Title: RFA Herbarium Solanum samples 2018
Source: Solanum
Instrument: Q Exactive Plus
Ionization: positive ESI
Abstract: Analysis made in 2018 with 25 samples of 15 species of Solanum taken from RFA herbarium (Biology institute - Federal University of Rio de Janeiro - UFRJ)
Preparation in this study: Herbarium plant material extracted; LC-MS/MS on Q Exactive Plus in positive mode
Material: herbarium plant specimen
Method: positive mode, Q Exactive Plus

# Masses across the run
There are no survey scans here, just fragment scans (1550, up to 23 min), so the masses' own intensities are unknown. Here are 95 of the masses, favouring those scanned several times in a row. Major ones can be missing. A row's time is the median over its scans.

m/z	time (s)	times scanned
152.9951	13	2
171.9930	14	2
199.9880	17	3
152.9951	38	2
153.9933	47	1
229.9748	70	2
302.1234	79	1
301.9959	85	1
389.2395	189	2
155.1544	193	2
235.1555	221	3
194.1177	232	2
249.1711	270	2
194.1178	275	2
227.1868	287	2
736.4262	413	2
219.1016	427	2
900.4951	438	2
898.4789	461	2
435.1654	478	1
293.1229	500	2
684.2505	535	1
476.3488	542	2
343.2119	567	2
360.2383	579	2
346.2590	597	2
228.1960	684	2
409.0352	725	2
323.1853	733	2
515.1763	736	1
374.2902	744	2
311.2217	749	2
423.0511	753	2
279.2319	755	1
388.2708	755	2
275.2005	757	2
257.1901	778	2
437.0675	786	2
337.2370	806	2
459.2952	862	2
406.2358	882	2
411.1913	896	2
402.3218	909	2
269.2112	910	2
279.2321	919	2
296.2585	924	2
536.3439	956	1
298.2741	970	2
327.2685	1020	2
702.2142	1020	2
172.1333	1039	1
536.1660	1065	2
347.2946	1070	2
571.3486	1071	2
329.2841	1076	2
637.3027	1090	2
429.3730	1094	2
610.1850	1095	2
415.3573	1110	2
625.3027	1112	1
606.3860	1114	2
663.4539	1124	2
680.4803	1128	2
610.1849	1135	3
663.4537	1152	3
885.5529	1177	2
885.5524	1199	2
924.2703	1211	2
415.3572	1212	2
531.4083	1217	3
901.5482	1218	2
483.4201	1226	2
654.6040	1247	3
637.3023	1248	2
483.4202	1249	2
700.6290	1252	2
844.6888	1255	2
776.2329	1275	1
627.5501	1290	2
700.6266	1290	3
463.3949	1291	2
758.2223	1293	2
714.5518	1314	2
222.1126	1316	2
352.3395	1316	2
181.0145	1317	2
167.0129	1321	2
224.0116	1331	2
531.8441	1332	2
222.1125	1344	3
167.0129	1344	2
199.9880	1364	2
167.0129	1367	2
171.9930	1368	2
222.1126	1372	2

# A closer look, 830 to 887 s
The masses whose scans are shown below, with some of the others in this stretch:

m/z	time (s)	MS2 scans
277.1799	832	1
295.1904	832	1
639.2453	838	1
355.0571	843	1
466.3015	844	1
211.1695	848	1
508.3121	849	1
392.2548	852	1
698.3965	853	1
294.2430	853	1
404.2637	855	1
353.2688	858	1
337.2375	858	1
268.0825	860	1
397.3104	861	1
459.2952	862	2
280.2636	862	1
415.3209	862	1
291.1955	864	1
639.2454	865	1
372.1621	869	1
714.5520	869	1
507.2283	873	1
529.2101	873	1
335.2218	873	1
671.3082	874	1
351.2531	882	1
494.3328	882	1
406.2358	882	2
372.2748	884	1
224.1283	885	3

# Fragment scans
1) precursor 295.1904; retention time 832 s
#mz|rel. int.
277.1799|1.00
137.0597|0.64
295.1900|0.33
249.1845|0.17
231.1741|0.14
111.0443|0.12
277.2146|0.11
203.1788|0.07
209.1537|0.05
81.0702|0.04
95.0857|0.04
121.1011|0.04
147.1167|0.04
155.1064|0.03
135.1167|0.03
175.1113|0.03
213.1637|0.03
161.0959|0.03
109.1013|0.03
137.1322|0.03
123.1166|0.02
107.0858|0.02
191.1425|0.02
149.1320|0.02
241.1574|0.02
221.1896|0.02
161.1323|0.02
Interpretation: Likely formula C17H26O4 ([M+H]+, ion C17H27O4+).
Peak formulas, by exact mass:
- 295.1900 C17H27O4+ (precursor)
- 277.1799 C17H25O3+ (loss of H2O)
- 249.1845 C16H25O2+ (loss of CH2O2)
- 231.1741 C16H23O+ (loss of CH2O2 + H2O)
- 209.1537 C13H21O2+ (loss of C4H6O2)
- 203.1788 C15H23+ (loss of C2H4O4)
- 137.0597 C8H9O2+
- 111.0443 C6H7O2+
- 81.0702 C6H9+

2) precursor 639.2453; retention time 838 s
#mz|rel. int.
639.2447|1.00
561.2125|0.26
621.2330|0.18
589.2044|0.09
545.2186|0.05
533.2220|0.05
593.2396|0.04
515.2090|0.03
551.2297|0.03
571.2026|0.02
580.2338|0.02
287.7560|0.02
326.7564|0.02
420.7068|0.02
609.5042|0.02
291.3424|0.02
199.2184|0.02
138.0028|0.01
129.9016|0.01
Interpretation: Likely formula C35H34N4O8 ([M+H]+, ion C35H35N4O8+). Likely class: Tetrapyrroles and derivatives.
Peak formulas, by exact mass:
- 639.2447 C35H35N4O8+ (precursor)
- 593.2396 C34H33N4O6+ (loss of CH2O2)
- 561.2125 C33H29N4O5+ (loss of C2H6O3)
- 551.2297 C32H31N4O5+ (loss of C3H4O3)
- 515.2090 C32H27N4O3+
- 138.0028 C2H4NO6+

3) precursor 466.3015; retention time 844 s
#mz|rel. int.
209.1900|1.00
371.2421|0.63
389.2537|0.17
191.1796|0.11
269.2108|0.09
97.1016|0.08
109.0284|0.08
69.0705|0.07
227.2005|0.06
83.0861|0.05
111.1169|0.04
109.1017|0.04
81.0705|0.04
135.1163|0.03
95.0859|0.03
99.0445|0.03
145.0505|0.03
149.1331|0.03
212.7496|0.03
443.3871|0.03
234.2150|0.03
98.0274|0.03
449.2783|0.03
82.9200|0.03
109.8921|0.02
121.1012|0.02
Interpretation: Tentative composition C22H44NO9+.
Peak formulas, by exact mass:
- 389.2537 C20H37O7+ (loss of C2H7NO2)
- 371.2421 C20H35O6+
- 269.2108 C16H29O3+
- 227.2005 C14H27O2+
- 209.1900 C14H25O+
- 191.1796 C14H23+
- 111.1169 C8H15+
- 109.0284 C6H5O2+
- 97.1016 C7H13+
- 83.0861 C6H11+
- 69.0705 C5H9+

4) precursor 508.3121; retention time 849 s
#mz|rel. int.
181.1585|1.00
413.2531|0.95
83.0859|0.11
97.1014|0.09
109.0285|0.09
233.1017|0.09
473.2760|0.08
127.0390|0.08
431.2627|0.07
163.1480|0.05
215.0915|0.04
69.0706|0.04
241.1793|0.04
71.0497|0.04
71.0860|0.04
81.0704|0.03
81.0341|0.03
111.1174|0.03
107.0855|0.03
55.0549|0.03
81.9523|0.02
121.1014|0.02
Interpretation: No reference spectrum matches. Candidate ion formulas, none certain: C24H46NO10+, score 0.83. Top candidate: [M+NH4]+ of C24H42O10. Assuming C24H46NO10+: assigned ions: 473.2760 C24H41O9+, 413.2531 C22H37O7+, 241.1793 C14H25O3+, 233.1017 C10H17O6+, 215.0915 C10H15O5+, 181.1585 C12H21O+, 163.1480 C12H19+, 127.0390 C6H7O3+, 109.0285 C6H5O2+, 97.1014 C7H13+, 83.0859 C6H11+, 71.0497 C4H7O+, 69.0706 C5H9+.

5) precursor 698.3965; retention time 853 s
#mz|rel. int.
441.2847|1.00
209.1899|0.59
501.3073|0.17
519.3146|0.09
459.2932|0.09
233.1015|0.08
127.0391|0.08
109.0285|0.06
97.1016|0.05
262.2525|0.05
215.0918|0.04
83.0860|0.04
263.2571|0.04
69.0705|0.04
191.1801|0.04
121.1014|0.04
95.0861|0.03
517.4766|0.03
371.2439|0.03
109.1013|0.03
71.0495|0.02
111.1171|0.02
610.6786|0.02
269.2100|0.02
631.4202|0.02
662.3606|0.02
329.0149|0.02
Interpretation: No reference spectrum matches. Candidate ion formulas, none certain: C32H60NO15+, score 0.74. Top candidate: [M+NH4]+ of C32H56O15. Assuming C32H60NO15+: fragment formulas: 501.3073 C26H45O9+, 441.2847 C24H41O7+, 262.2525 C18H32N+, 233.1015 C10H17O6+, 215.0918 C10H15O5+, 209.1899 C14H25O+, 127.0391 C6H7O3+, 109.0285 C6H5O2+, 97.1016 C7H13+, 83.0860 C6H11+.

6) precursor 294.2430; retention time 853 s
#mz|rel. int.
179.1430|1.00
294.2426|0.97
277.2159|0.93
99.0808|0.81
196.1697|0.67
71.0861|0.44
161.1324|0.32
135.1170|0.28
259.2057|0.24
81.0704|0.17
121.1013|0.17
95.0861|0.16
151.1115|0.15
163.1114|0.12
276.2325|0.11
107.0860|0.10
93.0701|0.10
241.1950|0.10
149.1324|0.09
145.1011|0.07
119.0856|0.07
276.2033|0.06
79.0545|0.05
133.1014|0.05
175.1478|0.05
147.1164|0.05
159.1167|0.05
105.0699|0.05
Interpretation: Ion formula C18H32NO2+; adduct and structure open.
Peak formulas, by exact mass:
- 294.2426 C18H32NO2+ (precursor)
- 277.2159 C18H29O2+ (loss of NH3)
- 276.2325 C18H30NO+ (loss of H2O)
- 259.2057 C18H27O+ (loss of H2O + NH3)
- 241.1950 C18H25+ (loss of 2 H2O + NH3)
- 196.1697 C12H22NO+ (loss of C6H10O)
- 179.1430 C12H19O+
- 175.1478 C13H19+
- 163.1114 C11H15O+
- 161.1324 C12H17+
- 159.1167 C12H15+
- 151.1115 C10H15O+
- 149.1324 C11H17+
- 147.1164 C11H15+
- 145.1011 C11H13+
- 135.1170 C10H15+
- 133.1014 C10H13+
- 121.1013 C9H13+
- 119.0856 C9H11+
- 107.0860 C8H11+
- 105.0699 C8H9+
- 99.0808 C6H11O+
- 95.0861 C7H11+
- 93.0701 C7H9+
- 81.0704 C6H9+
- 79.0545 C6H7+
- 71.0861 C5H11+

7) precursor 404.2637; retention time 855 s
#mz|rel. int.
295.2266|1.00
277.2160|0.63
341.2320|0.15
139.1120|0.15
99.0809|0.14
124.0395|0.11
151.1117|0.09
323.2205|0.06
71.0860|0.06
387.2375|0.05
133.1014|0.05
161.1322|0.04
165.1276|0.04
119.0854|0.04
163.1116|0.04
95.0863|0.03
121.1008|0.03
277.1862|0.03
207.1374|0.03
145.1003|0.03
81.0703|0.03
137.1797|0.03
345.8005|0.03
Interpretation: Likely formula C20H34O7 ([M+NH4]+, ion C20H38NO7+).
Peak formulas, by exact mass:
- 387.2375 C20H35O7+ (loss of NH3)
- 341.2320 C19H33O5+ (loss of CH5NO2)
- 295.2266 C18H31O3+
- 277.2160 C18H29O2+
- 165.1276 C11H17O+
- 161.1322 C12H17+
- 151.1117 C10H15O+
- 139.1120 C9H15O+
- 133.1014 C10H13+
- 99.0809 C6H11O+
- 71.0860 C5H11+

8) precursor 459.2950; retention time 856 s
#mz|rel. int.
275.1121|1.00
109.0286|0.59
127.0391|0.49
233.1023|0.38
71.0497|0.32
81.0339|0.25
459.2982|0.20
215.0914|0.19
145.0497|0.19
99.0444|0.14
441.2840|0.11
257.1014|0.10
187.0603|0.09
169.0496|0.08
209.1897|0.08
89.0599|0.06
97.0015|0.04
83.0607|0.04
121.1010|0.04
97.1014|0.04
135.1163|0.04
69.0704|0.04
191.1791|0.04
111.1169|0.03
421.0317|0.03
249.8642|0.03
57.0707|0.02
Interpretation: Tentative composition C24H43O8+.
Peak formulas, by exact mass:
- 459.2982 C24H43O8+ (precursor)
- 441.2840 C24H41O7+ (loss of H2O)
- 275.1121 C12H19O7+
- 257.1014 C12H17O6+
- 233.1023 C10H17O6+
- 215.0914 C10H15O5+
- 209.1897 C14H25O+
- 187.0603 C8H11O5+
- 169.0496 C8H9O4+
- 145.0497 C6H9O4+
- 127.0391 C6H7O3+
- 121.1010 C9H13+
- 109.0286 C6H5O2+
- 99.0444 C5H7O2+
- 89.0599 C4H9O2+
- 81.0339 C5H5O+
- 71.0497 C4H7O+

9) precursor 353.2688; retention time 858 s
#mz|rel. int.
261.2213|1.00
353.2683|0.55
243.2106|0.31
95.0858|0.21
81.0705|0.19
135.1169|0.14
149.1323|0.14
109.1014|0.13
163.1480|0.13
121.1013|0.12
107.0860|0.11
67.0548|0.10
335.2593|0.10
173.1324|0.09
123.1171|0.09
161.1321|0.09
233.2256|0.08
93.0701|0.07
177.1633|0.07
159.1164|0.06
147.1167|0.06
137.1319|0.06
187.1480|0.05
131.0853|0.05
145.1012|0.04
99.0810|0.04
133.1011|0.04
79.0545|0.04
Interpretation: [M+H]+ of MG 18:3, C21H36O4.
Peak formulas, by exact mass:
- 353.2683 C21H37O4+ (precursor)
- 335.2593 C21H35O3+ (loss of H2O)
- 261.2213 C18H29O+ (loss of C3H8O3)
- 243.2106 C18H27+
- 233.2256 C17H29+
- 187.1480 C14H19+
- 177.1633 C13H21+
- 173.1324 C13H17+
- 163.1480 C12H19+
- 161.1321 C12H17+
- 159.1164 C12H15+
- 149.1323 C11H17+
- 147.1167 C11H15+
- 145.1012 C11H13+
- 137.1319 C10H17+
- 135.1169 C10H15+
- 131.0853 C10H11+
- 123.1171 C9H15+
- 121.1013 C9H13+
- 109.1014 C8H13+
- 107.0860 C8H11+
- 99.0810 C6H11O+
- 95.0858 C7H11+
- 93.0701 C7H9+
- 81.0705 C6H9+
- 67.0548 C5H7+

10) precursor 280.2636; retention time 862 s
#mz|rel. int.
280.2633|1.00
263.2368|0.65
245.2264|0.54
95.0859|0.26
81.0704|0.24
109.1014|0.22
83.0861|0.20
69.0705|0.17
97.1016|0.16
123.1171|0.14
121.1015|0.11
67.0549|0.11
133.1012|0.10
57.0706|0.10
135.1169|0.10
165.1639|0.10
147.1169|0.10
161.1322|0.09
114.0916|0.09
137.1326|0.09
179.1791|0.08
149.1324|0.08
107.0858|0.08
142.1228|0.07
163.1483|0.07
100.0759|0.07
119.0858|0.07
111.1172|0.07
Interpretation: Ion formula C18H34NO+; adduct and structure open.
Peak formulas, by exact mass:
- 280.2633 C18H34NO+ (precursor)
- 263.2368 C18H31O+ (loss of NH3)
- 245.2264 C18H29+ (loss of H2O + NH3)
- 179.1791 C13H23+
- 165.1639 C12H21+
- 163.1483 C12H19+
- 149.1324 C11H17+
- 147.1169 C11H15+
- 142.1228 C8H16NO+
- 137.1326 C10H17+
- 135.1169 C10H15+
- 133.1012 C10H13+
- 123.1171 C9H15+
- 121.1015 C9H13+
- 119.0858 C9H11+
- 114.0916 C6H12NO+
- 111.1172 C8H15+
- 109.1014 C8H13+
- 107.0858 C8H11+
- 100.0759 C5H10NO+
- 97.1016 C7H13+
- 95.0859 C7H11+
- 83.0861 C6H11+
- 81.0704 C6H9+
- 69.0705 C5H9+
- 67.0549 C5H7+
- 57.0706 C4H9+

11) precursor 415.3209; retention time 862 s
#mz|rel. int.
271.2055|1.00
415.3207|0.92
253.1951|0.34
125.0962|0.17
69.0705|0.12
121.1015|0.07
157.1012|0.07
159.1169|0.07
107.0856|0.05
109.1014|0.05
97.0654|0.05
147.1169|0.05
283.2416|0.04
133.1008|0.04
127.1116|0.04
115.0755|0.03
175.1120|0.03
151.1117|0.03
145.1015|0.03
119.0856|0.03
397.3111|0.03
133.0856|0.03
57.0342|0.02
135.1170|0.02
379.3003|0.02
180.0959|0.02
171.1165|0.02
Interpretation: Tentative: diosgenin (C27H42O3, [M+H]+), CC1CCC2(OC1)OC1CC3C4CC=C5CC(O)CCC5(C)C4CCC3(C)C1C2C, or a close isomer.
Peak formulas, by exact mass:
- 415.3207 C27H43O3+ (precursor)
- 283.2416 C21H31+
- 271.2055 C19H27O+
- 253.1951 C19H25+
- 175.1120 C12H15O+
- 171.1165 C13H15+
- 159.1169 C12H15+
- 157.1012 C12H13+
- 147.1169 C11H15+
- 145.1015 C11H13+
- 135.1170 C10H15+
- 133.1008 C10H13+
- 125.0962 C8H13O+
- 121.1015 C9H13+
- 119.0856 C9H11+
- 115.0755 C6H11O2+
- 109.1014 C8H13+
- 107.0856 C8H11+

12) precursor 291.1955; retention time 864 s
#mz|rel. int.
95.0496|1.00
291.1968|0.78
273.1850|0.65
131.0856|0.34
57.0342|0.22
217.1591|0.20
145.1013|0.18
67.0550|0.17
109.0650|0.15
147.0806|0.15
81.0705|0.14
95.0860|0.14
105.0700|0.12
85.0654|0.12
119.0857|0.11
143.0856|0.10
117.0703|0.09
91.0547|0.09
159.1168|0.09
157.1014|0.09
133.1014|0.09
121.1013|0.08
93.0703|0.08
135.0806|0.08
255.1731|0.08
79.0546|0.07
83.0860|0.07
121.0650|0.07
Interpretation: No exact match. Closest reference: FA 18:3;O2 ([M+H-H2O]+ 293.2111), shifted by -2.0157 (-H2). Ion formula C18H27O3+. The formula is firmer than the structure.
Peak formulas, by exact mass:
- 291.1968 C18H27O3+ (precursor)
- 273.1850 C18H25O2+ (loss of H2O)
- 159.1168 C12H15+
- 157.1014 C12H13+
- 147.0806 C10H11O+
- 145.1013 C11H13+
- 143.0856 C11H11+
- 135.0806 C9H11O+
- 133.1014 C10H13+
- 131.0856 C10H11+
- 121.1013 C9H13+
- 121.0650 C8H9O+
- 119.0857 C9H11+
- 117.0703 C9H9+
- 109.0650 C7H9O+
- 105.0700 C8H9+
- 95.0860 C7H11+
- 95.0496 C6H7O+
- 93.0703 C7H9+
- 91.0547 C7H7+
- 85.0654 C5H9O+
- 83.0860 C6H11+
- 81.0705 C6H9+
- 79.0546 C6H7+
- 67.0550 C5H7+
- 57.0342 C3H5O+

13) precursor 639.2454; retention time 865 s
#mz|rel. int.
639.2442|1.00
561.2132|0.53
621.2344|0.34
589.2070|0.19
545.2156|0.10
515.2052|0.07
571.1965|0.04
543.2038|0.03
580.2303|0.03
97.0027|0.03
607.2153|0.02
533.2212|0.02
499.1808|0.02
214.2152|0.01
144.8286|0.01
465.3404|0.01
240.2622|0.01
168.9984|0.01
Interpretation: Likely formula C35H34N4O8 ([M+H]+, ion C35H35N4O8+). Likely class: Tetrapyrroles and derivatives.
Peak formulas, by exact mass:
- 639.2442 C35H35N4O8+ (precursor)
- 621.2344 C35H33N4O7+ (loss of H2O)
- 589.2070 C34H29N4O6+
- 571.1965 C34H27N4O5+
- 561.2132 C33H29N4O5+ (loss of C2H6O3)
- 545.2156 C30H31N3O7+•
- 543.2038 C33H27N4O4+
- 515.2052 C29H29N3O6+•
- 97.0027 C3HN2O2+

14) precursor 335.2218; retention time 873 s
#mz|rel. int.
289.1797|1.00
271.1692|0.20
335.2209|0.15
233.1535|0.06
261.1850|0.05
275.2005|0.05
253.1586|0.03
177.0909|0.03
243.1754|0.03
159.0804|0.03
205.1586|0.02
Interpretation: Ion formula C20H31O4+; adduct and structure open.
Peak formulas, by exact mass:
- 335.2209 C20H31O4+ (precursor)
- 289.1797 C18H25O3+ (loss of C2H6O)
- 275.2005 C18H27O2+ (loss of C2H4O2)
- 271.1692 C18H23O2+
- 261.1850 C17H25O2+ (loss of C3H6O2)
- 233.1535 C15H21O2+

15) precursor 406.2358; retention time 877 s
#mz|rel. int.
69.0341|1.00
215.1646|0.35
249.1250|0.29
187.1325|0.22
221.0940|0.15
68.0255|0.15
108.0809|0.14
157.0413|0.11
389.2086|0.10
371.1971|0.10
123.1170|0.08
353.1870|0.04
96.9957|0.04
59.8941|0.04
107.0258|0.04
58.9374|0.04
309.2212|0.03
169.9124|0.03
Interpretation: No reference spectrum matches. No formula scored well. Mass differences fit NH3 to 389.2086. Fragments with one fitting formula: 123.1170 C9H15+, 108.0809 C7H10N+.

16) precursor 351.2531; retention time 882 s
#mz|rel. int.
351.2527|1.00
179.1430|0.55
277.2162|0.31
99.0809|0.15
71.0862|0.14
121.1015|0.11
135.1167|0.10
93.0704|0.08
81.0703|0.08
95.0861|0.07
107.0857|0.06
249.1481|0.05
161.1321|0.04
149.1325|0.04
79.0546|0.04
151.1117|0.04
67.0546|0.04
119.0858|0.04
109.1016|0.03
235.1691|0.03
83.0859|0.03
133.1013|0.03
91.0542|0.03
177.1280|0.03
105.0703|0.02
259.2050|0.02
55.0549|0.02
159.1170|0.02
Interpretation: Ion formula C21H35O4+; adduct and structure open.
Peak formulas, by exact mass:
- 351.2527 C21H35O4+ (precursor)
- 277.2162 C18H29O2+ (loss of C3H6O2)
- 259.2050 C18H27O+ (loss of C3H8O3)
- 249.1481 C15H21O3+
- 235.1691 C15H23O2+
- 179.1430 C12H19O+
- 177.1280 C12H17O+
- 161.1321 C12H17+
- 151.1117 C10H15O+
- 149.1325 C11H17+
- 135.1167 C10H15+
- 133.1013 C10H13+
- 121.1015 C9H13+
- 119.0858 C9H11+
- 109.1016 C8H13+
- 107.0857 C8H11+
- 105.0703 C8H9+
- 99.0809 C6H11O+
- 95.0861 C7H11+
- 93.0704 C7H9+
- 91.0542 C7H7+
- 83.0859 C6H11+
- 81.0703 C6H9+
- 79.0546 C6H7+
- 71.0862 C5H11+
- 67.0546 C5H7+

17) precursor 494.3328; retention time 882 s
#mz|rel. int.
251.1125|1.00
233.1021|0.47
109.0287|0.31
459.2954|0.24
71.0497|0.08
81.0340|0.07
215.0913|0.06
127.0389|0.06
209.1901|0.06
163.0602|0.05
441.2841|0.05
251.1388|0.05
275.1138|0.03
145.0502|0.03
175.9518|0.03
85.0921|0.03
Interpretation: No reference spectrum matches. Candidate ion formulas, none certain: C24H48NO9+, score 0.87. Top candidate: [M+NH4]+ of C24H44O9. Assuming C24H48NO9+: fragment formulas: 459.2954 C24H43O8+, 441.2841 C24H41O7+, 251.1125 C10H19O7+, 233.1021 C10H17O6+, 215.0913 C10H15O5+, 209.1901 C14H25O+, 163.0602 C6H11O5+, 127.0389 C6H7O3+, 109.0287 C6H5O2+, 81.0340 C5H5O+, 71.0497 C4H7O+. Mass differences fit H2O + NH3 to 459.2954.

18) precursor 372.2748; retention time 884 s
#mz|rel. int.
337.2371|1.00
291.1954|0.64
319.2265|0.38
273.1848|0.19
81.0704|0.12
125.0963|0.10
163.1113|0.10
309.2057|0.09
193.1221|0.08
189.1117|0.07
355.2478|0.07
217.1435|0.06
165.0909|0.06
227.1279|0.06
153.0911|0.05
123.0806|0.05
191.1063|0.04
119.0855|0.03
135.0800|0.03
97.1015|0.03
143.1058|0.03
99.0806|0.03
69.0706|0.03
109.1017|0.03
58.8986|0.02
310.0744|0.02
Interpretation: Ion formula C20H38NO5+; adduct and structure open.
Peak formulas, by exact mass:
- 355.2478 C20H35O5+ (loss of NH3)
- 337.2371 C20H33O4+ (loss of H2O + NH3)
- 319.2265 C20H31O3+ (loss of 2 H2O + NH3)
- 309.2057 C18H29O4+
- 291.1954 C18H27O3+
- 273.1848 C18H25O2+
- 227.1279 C12H19O4+
- 217.1435 C11H21O4+
- 193.1221 C12H17O2+
- 191.1063 C12H15O2+
- 189.1117 C9H17O4+
- 165.0909 C10H13O2+
- 163.1113 C11H15O+
- 153.0911 C9H13O2+
- 125.0963 C8H13O+
- 123.0806 C8H11O+
- 81.0704 C6H9+

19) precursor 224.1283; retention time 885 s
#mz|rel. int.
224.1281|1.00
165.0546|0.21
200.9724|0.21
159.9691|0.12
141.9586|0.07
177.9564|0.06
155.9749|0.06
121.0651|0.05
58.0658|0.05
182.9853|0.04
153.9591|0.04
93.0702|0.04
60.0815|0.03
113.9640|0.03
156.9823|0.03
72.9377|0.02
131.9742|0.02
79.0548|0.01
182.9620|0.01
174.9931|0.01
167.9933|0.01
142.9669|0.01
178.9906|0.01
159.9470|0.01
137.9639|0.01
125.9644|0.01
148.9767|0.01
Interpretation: Tentative composition C12H18NO3+.

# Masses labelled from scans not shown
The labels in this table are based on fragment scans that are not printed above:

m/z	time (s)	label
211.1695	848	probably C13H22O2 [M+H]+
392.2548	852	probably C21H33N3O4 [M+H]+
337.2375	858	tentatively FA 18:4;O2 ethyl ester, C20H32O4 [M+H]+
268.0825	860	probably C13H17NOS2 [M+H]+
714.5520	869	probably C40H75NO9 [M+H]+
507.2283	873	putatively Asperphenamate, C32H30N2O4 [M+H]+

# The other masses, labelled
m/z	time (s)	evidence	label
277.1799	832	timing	probably [M+H-H2O]+ of the molecule that gives 295.1904 (C17H26O4)
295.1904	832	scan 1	probably C17H26O4 [M+H]+
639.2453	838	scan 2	probably C35H34N4O8 [M+H]+
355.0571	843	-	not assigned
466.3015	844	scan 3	tentatively C22H44NO9+
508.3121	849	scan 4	not assigned
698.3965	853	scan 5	not assigned
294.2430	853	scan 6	C18H32NO2+
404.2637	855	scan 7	probably C20H34O7 [M+NH4]+
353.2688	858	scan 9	MG 18:3, C21H36O4 [M+H]+
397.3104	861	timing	probably [M+H-H2O]+ of the molecule that gives 415.3209 (tentatively diosgenin or an isomer)
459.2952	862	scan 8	tentatively C24H43O8+
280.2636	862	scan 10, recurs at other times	C18H34NO+ (perhaps background, or a peak's tail)
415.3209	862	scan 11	tentatively diosgenin or an isomer, C27H42O3 [M+H]+
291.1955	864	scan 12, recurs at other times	C18H27O3+ (perhaps background, or a peak's tail)
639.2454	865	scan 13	probably C35H34N4O8 [M+H]+
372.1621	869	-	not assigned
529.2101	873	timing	probably [M+Na]+ of the molecule that gives 507.2283 (putatively Asperphenamate)
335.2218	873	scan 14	C20H31O4+
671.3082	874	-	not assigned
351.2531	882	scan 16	C21H35O4+
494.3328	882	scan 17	not assigned
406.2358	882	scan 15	not assigned
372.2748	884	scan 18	C20H38NO5+
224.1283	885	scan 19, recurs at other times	tentatively C12H18NO3+ (perhaps background, or a peak's tail)

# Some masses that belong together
- At 832 s, 2 masses probably come from one molecule, C17H26O4: 295.1904 [M+H]+ and 277.1799 [M+H-H2O]+.
- At 862 s, 2 masses probably come from one molecule, tentatively diosgenin or an isomer (C27H42O3): 415.3209 [M+H]+ and 397.3104 [M+H-H2O]+.
- At 873 s, 2 masses probably come from one molecule, putatively Asperphenamate (C32H30N2O4): 507.2283 [M+H]+ and 529.2101 [M+Na]+.